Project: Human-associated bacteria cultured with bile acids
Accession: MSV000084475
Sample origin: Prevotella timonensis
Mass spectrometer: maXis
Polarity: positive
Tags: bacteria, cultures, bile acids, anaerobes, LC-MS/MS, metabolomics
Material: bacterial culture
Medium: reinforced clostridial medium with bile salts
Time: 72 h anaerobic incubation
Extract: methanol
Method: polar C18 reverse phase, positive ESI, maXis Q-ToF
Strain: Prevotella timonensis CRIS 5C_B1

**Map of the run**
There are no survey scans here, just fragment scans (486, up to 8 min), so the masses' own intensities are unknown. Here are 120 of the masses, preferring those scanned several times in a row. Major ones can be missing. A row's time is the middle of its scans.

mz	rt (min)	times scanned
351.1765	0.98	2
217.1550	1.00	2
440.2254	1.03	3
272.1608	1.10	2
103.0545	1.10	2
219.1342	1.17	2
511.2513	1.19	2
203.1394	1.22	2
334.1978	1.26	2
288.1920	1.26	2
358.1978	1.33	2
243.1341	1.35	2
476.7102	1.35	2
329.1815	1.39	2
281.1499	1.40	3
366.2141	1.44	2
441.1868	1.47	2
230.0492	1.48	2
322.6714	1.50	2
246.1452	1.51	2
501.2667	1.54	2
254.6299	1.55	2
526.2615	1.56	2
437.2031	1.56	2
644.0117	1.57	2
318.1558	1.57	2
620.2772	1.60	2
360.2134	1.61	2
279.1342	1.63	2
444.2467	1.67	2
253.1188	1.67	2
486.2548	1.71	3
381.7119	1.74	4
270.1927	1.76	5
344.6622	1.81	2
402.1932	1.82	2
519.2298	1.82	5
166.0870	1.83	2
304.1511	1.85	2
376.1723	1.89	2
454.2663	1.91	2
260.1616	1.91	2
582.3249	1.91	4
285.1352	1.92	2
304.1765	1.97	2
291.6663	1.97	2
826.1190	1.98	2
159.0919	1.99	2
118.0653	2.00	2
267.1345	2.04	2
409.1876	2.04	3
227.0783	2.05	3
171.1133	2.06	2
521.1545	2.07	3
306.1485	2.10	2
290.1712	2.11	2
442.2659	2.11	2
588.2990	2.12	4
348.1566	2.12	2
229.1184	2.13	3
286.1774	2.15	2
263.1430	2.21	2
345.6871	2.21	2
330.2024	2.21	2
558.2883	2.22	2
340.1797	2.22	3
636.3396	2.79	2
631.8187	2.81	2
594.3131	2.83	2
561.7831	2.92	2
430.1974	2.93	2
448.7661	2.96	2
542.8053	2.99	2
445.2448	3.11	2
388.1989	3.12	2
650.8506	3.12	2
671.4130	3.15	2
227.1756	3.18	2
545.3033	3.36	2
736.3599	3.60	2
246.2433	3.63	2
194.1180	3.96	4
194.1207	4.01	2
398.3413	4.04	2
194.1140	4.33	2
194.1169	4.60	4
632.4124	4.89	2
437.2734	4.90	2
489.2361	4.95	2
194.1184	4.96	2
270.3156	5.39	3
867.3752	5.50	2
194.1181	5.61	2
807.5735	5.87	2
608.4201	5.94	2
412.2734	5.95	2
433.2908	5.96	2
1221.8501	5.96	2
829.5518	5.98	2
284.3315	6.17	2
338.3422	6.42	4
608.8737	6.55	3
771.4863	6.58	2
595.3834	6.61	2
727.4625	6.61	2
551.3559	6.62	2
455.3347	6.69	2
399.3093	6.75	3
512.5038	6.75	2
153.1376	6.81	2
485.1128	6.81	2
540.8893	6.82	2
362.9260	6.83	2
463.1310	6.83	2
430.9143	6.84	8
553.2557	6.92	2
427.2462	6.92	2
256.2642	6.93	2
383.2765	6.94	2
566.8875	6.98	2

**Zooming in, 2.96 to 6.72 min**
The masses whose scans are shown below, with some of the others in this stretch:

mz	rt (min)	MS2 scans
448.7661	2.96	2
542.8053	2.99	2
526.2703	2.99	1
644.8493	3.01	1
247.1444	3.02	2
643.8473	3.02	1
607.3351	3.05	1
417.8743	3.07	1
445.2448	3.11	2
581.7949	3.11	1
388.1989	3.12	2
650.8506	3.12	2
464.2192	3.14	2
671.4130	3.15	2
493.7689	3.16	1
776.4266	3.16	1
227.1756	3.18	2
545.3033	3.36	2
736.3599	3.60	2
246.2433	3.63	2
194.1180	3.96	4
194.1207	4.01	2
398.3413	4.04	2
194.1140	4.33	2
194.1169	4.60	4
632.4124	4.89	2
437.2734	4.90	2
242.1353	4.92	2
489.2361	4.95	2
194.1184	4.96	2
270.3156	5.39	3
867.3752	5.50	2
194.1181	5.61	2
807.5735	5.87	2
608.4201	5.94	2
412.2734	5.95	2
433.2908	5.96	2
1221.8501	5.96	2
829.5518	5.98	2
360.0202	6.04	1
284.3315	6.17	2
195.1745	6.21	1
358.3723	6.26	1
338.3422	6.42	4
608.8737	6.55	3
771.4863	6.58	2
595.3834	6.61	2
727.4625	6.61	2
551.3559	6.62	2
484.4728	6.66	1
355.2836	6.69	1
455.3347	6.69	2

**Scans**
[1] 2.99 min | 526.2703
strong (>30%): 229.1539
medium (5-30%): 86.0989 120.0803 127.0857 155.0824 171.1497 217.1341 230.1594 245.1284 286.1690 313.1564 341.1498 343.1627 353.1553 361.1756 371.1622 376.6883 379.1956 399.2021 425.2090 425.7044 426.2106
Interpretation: By mass alone: 171.1497 C9H19N2O+, 120.0803 C8H10N+. Possible markers: 120.0803 (phenylalanine immonium).

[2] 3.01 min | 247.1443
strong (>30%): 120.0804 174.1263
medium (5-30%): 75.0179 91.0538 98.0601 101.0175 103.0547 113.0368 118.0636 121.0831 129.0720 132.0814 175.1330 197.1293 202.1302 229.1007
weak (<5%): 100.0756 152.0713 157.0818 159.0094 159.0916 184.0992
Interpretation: Best ion formula, uncertain: C14H19N2O2+. Confidence 0.80.
Peak formulas, by exact mass:
91.0538 = C7H7+ (loss of C7H12N2O2)
98.0601 = C5H8NO+ (loss of C9H11NO)
100.0756 = C5H10NO+ (loss of C9H9NO)
103.0547 = C8H7+ (loss of C6H12N2O2)
120.0804 = C8H10N+ (loss of C6H9NO2)
132.0814 = C9H10N+ (loss of C5H9NO2)
152.0713 = C8H10NO2+ (loss of C6H9N)
159.0916 = C10H11N2+ (loss of C4H8O2)
197.1293 = C10H17N2O2+ (loss of C4H2)

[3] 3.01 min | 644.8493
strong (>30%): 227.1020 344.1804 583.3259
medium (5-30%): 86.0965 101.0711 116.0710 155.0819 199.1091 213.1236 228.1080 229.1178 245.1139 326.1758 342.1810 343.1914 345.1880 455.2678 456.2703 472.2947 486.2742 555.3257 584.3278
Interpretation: By mass alone: 116.0710 C5H10NO2+, 101.0711 C4H9N2O+, 86.0965 C5H12N+.

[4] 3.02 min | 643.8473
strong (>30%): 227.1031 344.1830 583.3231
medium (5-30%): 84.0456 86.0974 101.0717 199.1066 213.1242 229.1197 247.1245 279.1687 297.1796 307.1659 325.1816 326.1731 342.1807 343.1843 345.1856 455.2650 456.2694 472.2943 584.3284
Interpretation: By mass alone: 101.0717 C4H9N2O+.

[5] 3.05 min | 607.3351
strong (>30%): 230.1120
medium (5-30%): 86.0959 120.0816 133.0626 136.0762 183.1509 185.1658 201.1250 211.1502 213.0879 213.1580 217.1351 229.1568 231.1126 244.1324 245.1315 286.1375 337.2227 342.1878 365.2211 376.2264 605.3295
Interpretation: By mass alone: 136.0762 C8H10NO+, 120.0816 C8H10N+, 86.0959 C5H12N+.

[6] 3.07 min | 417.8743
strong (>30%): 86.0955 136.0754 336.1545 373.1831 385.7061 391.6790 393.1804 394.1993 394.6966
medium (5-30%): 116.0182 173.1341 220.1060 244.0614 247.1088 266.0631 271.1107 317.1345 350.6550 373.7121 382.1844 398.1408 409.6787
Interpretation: By mass alone: 86.0955 C5H12N+. Possible markers: 86.0955 (leucine or isoleucine immonium).

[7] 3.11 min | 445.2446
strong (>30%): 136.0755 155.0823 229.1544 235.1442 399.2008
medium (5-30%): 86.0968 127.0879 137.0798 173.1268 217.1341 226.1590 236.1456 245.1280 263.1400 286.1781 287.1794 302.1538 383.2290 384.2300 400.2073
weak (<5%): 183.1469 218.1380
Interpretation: Losses from the precursor: C2H6O to 399.2008. By mass alone: 86.0968 C5H12N+. Tentative formulas, best first: C23H33N4O5+, score 0.19.

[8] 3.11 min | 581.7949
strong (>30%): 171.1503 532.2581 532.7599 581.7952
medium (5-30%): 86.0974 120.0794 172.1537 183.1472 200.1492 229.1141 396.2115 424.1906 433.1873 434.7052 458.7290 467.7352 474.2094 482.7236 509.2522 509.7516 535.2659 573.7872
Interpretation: By mass alone: 86.0974 C5H12N+. Possible markers: 86.0974 (leucine or isoleucine immonium).

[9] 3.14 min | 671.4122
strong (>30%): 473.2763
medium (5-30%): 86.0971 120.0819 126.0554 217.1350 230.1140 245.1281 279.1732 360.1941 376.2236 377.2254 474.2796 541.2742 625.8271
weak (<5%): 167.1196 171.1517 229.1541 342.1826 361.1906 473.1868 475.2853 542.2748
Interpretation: Tentatively CC(C)CC(NC(=O)C(Cc1ccccc1)NC(=O)C1CCCN1C(=O)C1CCCN1C(=O)C(NC(=O)C(N)C(C)C)C(C)C)C(=O)O or a related isomer (C35H54N6O7, [M+H]+). Confidence 0.56. Class: Polypeptides.
Peak formulas, by exact mass:
86.0971 = C5H12N+
126.0554 = C6H8NO2+
230.1140 = C9H16N3O4+
245.1281 = C14H17N2O2+
279.1732 = C20H23O+
376.2236 = C20H30N3O4+
473.2763 = C25H37N4O5+ (loss of C10H18N2O2)
541.2742 = C27H37N6O6+ (loss of C8H18O)

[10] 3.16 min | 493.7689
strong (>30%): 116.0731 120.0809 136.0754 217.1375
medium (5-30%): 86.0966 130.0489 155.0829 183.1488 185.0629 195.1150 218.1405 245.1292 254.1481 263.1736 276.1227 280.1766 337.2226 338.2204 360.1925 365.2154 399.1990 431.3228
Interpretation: By mass alone: 120.0809 C8H10N+, 86.0966 C5H12N+. Possible markers: 120.0809 (phenylalanine immonium), 86.0966 (leucine or isoleucine immonium).

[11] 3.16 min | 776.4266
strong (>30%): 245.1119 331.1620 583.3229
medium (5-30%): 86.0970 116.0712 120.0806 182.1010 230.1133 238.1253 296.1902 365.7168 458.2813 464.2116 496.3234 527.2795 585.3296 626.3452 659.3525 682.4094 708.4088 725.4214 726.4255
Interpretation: By mass alone: 120.0806 C8H10N+, 116.0712 C5H10NO2+, 86.0970 C5H12N+. Possible markers: 120.0806 (phenylalanine immonium).

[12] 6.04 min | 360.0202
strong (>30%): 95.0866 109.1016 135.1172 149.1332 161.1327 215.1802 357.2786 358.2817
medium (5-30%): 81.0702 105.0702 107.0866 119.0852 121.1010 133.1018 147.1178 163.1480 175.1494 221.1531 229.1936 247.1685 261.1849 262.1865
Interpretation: By mass alone: 149.1332 C11H17+, 147.1178 C11H15+, 135.1172 C10H15+, 133.1018 C10H13+, 121.1010 C9H13+, 119.0852 C9H11+, 109.1016 C8H13+, 105.0702 C8H9+, 81.0702 C6H9+.

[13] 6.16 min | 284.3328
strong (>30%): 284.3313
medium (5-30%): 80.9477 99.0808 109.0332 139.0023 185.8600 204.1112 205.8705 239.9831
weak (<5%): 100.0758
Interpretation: Best ion formula, uncertain: C19H42N+. This scan alone may not settle the call.

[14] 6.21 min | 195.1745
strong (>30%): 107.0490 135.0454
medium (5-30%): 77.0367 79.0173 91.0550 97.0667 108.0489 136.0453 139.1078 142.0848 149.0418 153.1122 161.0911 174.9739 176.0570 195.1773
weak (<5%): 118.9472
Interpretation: Ion formula C13H23O+; adduct and structure open. This scan alone may not settle the call. Much of the strong signal is not assigned to this ion.

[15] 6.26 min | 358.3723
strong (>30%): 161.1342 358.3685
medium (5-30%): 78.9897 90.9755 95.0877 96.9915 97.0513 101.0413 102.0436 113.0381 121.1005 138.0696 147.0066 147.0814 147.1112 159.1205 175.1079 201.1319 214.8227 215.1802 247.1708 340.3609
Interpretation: Losses from the precursor: H2O to 340.3609. By mass alone: 121.1005 C9H13+, 113.0381 C9H5+.

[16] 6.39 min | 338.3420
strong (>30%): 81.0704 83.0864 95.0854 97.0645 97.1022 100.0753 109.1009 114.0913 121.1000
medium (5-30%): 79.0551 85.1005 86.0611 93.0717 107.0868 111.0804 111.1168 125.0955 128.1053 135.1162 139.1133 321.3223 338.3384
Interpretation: Ion C22H44NO+, likely [M+H]+ of C22H43NO; structure open. Confidence 0.93. Class: Fatty Acyls.
Peak formulas, by exact mass:
79.0551 = C6H7+
81.0704 = C6H9+
83.0864 = C6H11+
85.1005 = C6H13+
95.0854 = C7H11+
97.0645 = C6H9O+
100.0753 = C5H10NO+
109.1009 = C8H13+
111.0804 = C7H11O+
111.1168 = C8H15+
114.0913 = C6H12NO+
125.0955 = C8H13O+
135.1162 = C10H15+
338.3384 = precursor

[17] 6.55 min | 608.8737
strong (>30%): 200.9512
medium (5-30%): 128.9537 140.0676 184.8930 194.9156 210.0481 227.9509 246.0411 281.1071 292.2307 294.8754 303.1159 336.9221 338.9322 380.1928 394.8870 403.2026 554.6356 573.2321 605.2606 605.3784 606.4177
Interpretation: Reads as inorganic or metal-containing ion. This scan alone may not settle the call. Confidence 0.65.

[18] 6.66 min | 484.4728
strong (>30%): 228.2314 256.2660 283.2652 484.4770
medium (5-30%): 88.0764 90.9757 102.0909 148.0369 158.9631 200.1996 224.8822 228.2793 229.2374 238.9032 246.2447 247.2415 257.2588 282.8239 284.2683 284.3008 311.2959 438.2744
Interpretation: Ion formula C30H62NO3+; adduct and structure open. This scan alone may not settle the call.

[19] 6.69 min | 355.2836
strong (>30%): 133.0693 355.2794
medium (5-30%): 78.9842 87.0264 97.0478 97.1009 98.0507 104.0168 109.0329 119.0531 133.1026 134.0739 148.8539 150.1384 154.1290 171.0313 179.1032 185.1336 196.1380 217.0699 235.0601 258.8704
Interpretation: By mass alone: 97.1009 C7H13+.

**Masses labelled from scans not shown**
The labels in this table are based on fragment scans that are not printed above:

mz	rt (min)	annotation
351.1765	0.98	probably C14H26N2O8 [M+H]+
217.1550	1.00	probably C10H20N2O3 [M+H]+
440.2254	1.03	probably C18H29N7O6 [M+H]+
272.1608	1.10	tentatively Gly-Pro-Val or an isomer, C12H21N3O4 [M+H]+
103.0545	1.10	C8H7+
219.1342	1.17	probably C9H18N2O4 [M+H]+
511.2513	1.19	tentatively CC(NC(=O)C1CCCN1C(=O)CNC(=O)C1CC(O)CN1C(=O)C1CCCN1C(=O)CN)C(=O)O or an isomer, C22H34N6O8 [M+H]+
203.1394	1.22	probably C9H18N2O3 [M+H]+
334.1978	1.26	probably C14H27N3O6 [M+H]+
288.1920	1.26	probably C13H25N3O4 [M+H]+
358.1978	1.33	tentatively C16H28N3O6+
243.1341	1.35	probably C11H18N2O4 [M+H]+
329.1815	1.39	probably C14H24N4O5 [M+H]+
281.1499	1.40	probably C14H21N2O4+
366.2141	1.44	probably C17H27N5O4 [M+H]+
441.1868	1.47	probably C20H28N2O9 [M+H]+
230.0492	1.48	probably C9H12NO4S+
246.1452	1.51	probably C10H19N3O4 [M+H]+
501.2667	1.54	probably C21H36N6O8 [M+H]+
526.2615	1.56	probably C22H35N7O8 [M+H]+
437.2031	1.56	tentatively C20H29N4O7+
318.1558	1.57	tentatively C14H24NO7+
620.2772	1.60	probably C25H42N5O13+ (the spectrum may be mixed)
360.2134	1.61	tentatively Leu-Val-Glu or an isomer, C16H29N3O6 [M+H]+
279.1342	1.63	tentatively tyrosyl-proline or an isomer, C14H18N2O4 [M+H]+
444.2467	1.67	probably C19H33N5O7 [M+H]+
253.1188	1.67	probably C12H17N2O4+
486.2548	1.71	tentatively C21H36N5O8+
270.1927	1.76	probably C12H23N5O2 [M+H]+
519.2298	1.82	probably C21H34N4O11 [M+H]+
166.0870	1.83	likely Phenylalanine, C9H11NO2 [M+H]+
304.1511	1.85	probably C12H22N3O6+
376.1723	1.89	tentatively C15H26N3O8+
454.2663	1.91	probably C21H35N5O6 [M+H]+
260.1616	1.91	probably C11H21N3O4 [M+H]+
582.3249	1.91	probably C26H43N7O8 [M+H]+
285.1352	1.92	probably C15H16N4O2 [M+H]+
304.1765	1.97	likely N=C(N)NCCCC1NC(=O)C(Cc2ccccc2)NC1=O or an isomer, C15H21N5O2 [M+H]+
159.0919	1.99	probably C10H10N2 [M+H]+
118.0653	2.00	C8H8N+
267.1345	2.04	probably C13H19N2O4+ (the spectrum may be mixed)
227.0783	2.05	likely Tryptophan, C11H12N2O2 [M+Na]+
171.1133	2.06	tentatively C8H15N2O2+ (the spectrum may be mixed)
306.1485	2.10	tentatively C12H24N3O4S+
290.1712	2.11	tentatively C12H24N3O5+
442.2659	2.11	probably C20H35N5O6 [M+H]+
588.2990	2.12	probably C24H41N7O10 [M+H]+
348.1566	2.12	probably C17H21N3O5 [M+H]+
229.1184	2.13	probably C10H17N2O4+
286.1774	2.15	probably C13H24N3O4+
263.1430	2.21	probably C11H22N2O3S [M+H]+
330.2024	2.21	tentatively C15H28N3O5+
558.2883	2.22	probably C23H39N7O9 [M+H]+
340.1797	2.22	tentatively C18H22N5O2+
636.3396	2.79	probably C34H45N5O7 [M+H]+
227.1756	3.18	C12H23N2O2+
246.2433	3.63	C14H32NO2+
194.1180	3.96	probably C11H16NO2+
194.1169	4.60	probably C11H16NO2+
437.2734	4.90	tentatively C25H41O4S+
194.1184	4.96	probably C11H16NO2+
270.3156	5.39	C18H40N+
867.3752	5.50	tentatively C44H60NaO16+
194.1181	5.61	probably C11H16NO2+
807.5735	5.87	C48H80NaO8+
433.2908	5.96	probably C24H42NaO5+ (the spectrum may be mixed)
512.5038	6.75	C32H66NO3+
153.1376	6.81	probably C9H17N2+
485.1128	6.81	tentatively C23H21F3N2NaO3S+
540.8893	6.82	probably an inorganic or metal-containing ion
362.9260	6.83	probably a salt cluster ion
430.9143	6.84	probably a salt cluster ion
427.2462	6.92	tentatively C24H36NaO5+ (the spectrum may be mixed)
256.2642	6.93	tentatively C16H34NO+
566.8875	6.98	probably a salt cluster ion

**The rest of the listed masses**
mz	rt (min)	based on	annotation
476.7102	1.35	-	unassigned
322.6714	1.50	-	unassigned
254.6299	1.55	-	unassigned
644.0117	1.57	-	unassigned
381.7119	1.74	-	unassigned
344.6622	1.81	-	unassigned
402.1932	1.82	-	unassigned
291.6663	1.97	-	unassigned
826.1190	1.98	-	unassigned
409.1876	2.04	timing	probably [2M+H]+ of the molecule that gives 227.0783 (likely Tryptophan)
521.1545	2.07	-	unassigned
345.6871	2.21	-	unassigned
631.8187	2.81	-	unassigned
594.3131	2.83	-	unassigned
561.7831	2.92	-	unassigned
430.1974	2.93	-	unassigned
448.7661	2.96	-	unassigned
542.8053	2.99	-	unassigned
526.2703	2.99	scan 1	unassigned
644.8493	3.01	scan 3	unassigned
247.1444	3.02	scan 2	tentatively C14H19N2O2+
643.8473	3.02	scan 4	unassigned
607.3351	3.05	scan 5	unassigned
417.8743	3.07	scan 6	unassigned
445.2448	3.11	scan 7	unassigned
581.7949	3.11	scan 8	unassigned
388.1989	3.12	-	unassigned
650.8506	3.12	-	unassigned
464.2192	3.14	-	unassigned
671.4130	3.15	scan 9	tentatively CC(C)CC(NC(=O)C(Cc1ccccc1)NC(=O)C1CCCN1C(=O)C1CCCN1C(=O)C(NC(=O)C(N)C(C)C)C(C)C)C(=O)O or an isomer, C35H54N6O7 [M+H]+
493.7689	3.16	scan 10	unassigned
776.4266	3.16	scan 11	unassigned
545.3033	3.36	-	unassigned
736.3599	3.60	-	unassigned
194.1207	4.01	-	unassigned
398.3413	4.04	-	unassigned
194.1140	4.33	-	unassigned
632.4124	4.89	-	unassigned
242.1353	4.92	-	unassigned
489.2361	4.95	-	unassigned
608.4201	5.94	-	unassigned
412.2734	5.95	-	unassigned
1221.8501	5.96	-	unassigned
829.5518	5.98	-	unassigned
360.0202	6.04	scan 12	unassigned
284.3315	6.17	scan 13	tentatively C19H42N+
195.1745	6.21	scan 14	probably C13H23O+ (the spectrum may be mixed)
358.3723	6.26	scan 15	unassigned
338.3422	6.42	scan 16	probably C22H43NO [M+H]+
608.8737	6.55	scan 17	probably an inorganic or metal-containing ion
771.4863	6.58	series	likely an ethoxylated polymer, in a series 44.026 Da apart in neutral mass
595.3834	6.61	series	likely an ethoxylated polymer, in a series 44.026 Da apart in neutral mass
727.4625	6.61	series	likely an ethoxylated polymer, in a series 44.026 Da apart in neutral mass
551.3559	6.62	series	likely an ethoxylated polymer, in a series 44.026 Da apart in neutral mass
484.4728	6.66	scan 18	probably C30H62NO3+
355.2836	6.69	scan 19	unassigned
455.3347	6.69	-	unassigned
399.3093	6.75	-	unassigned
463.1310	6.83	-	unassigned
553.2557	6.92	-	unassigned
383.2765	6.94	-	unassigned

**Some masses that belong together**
- At 2.05 min, 2 masses probably come from one molecule, likely Tryptophan (C11H12N2O2): 227.0783 [M+Na]+ and 409.1876 [2M+H]+.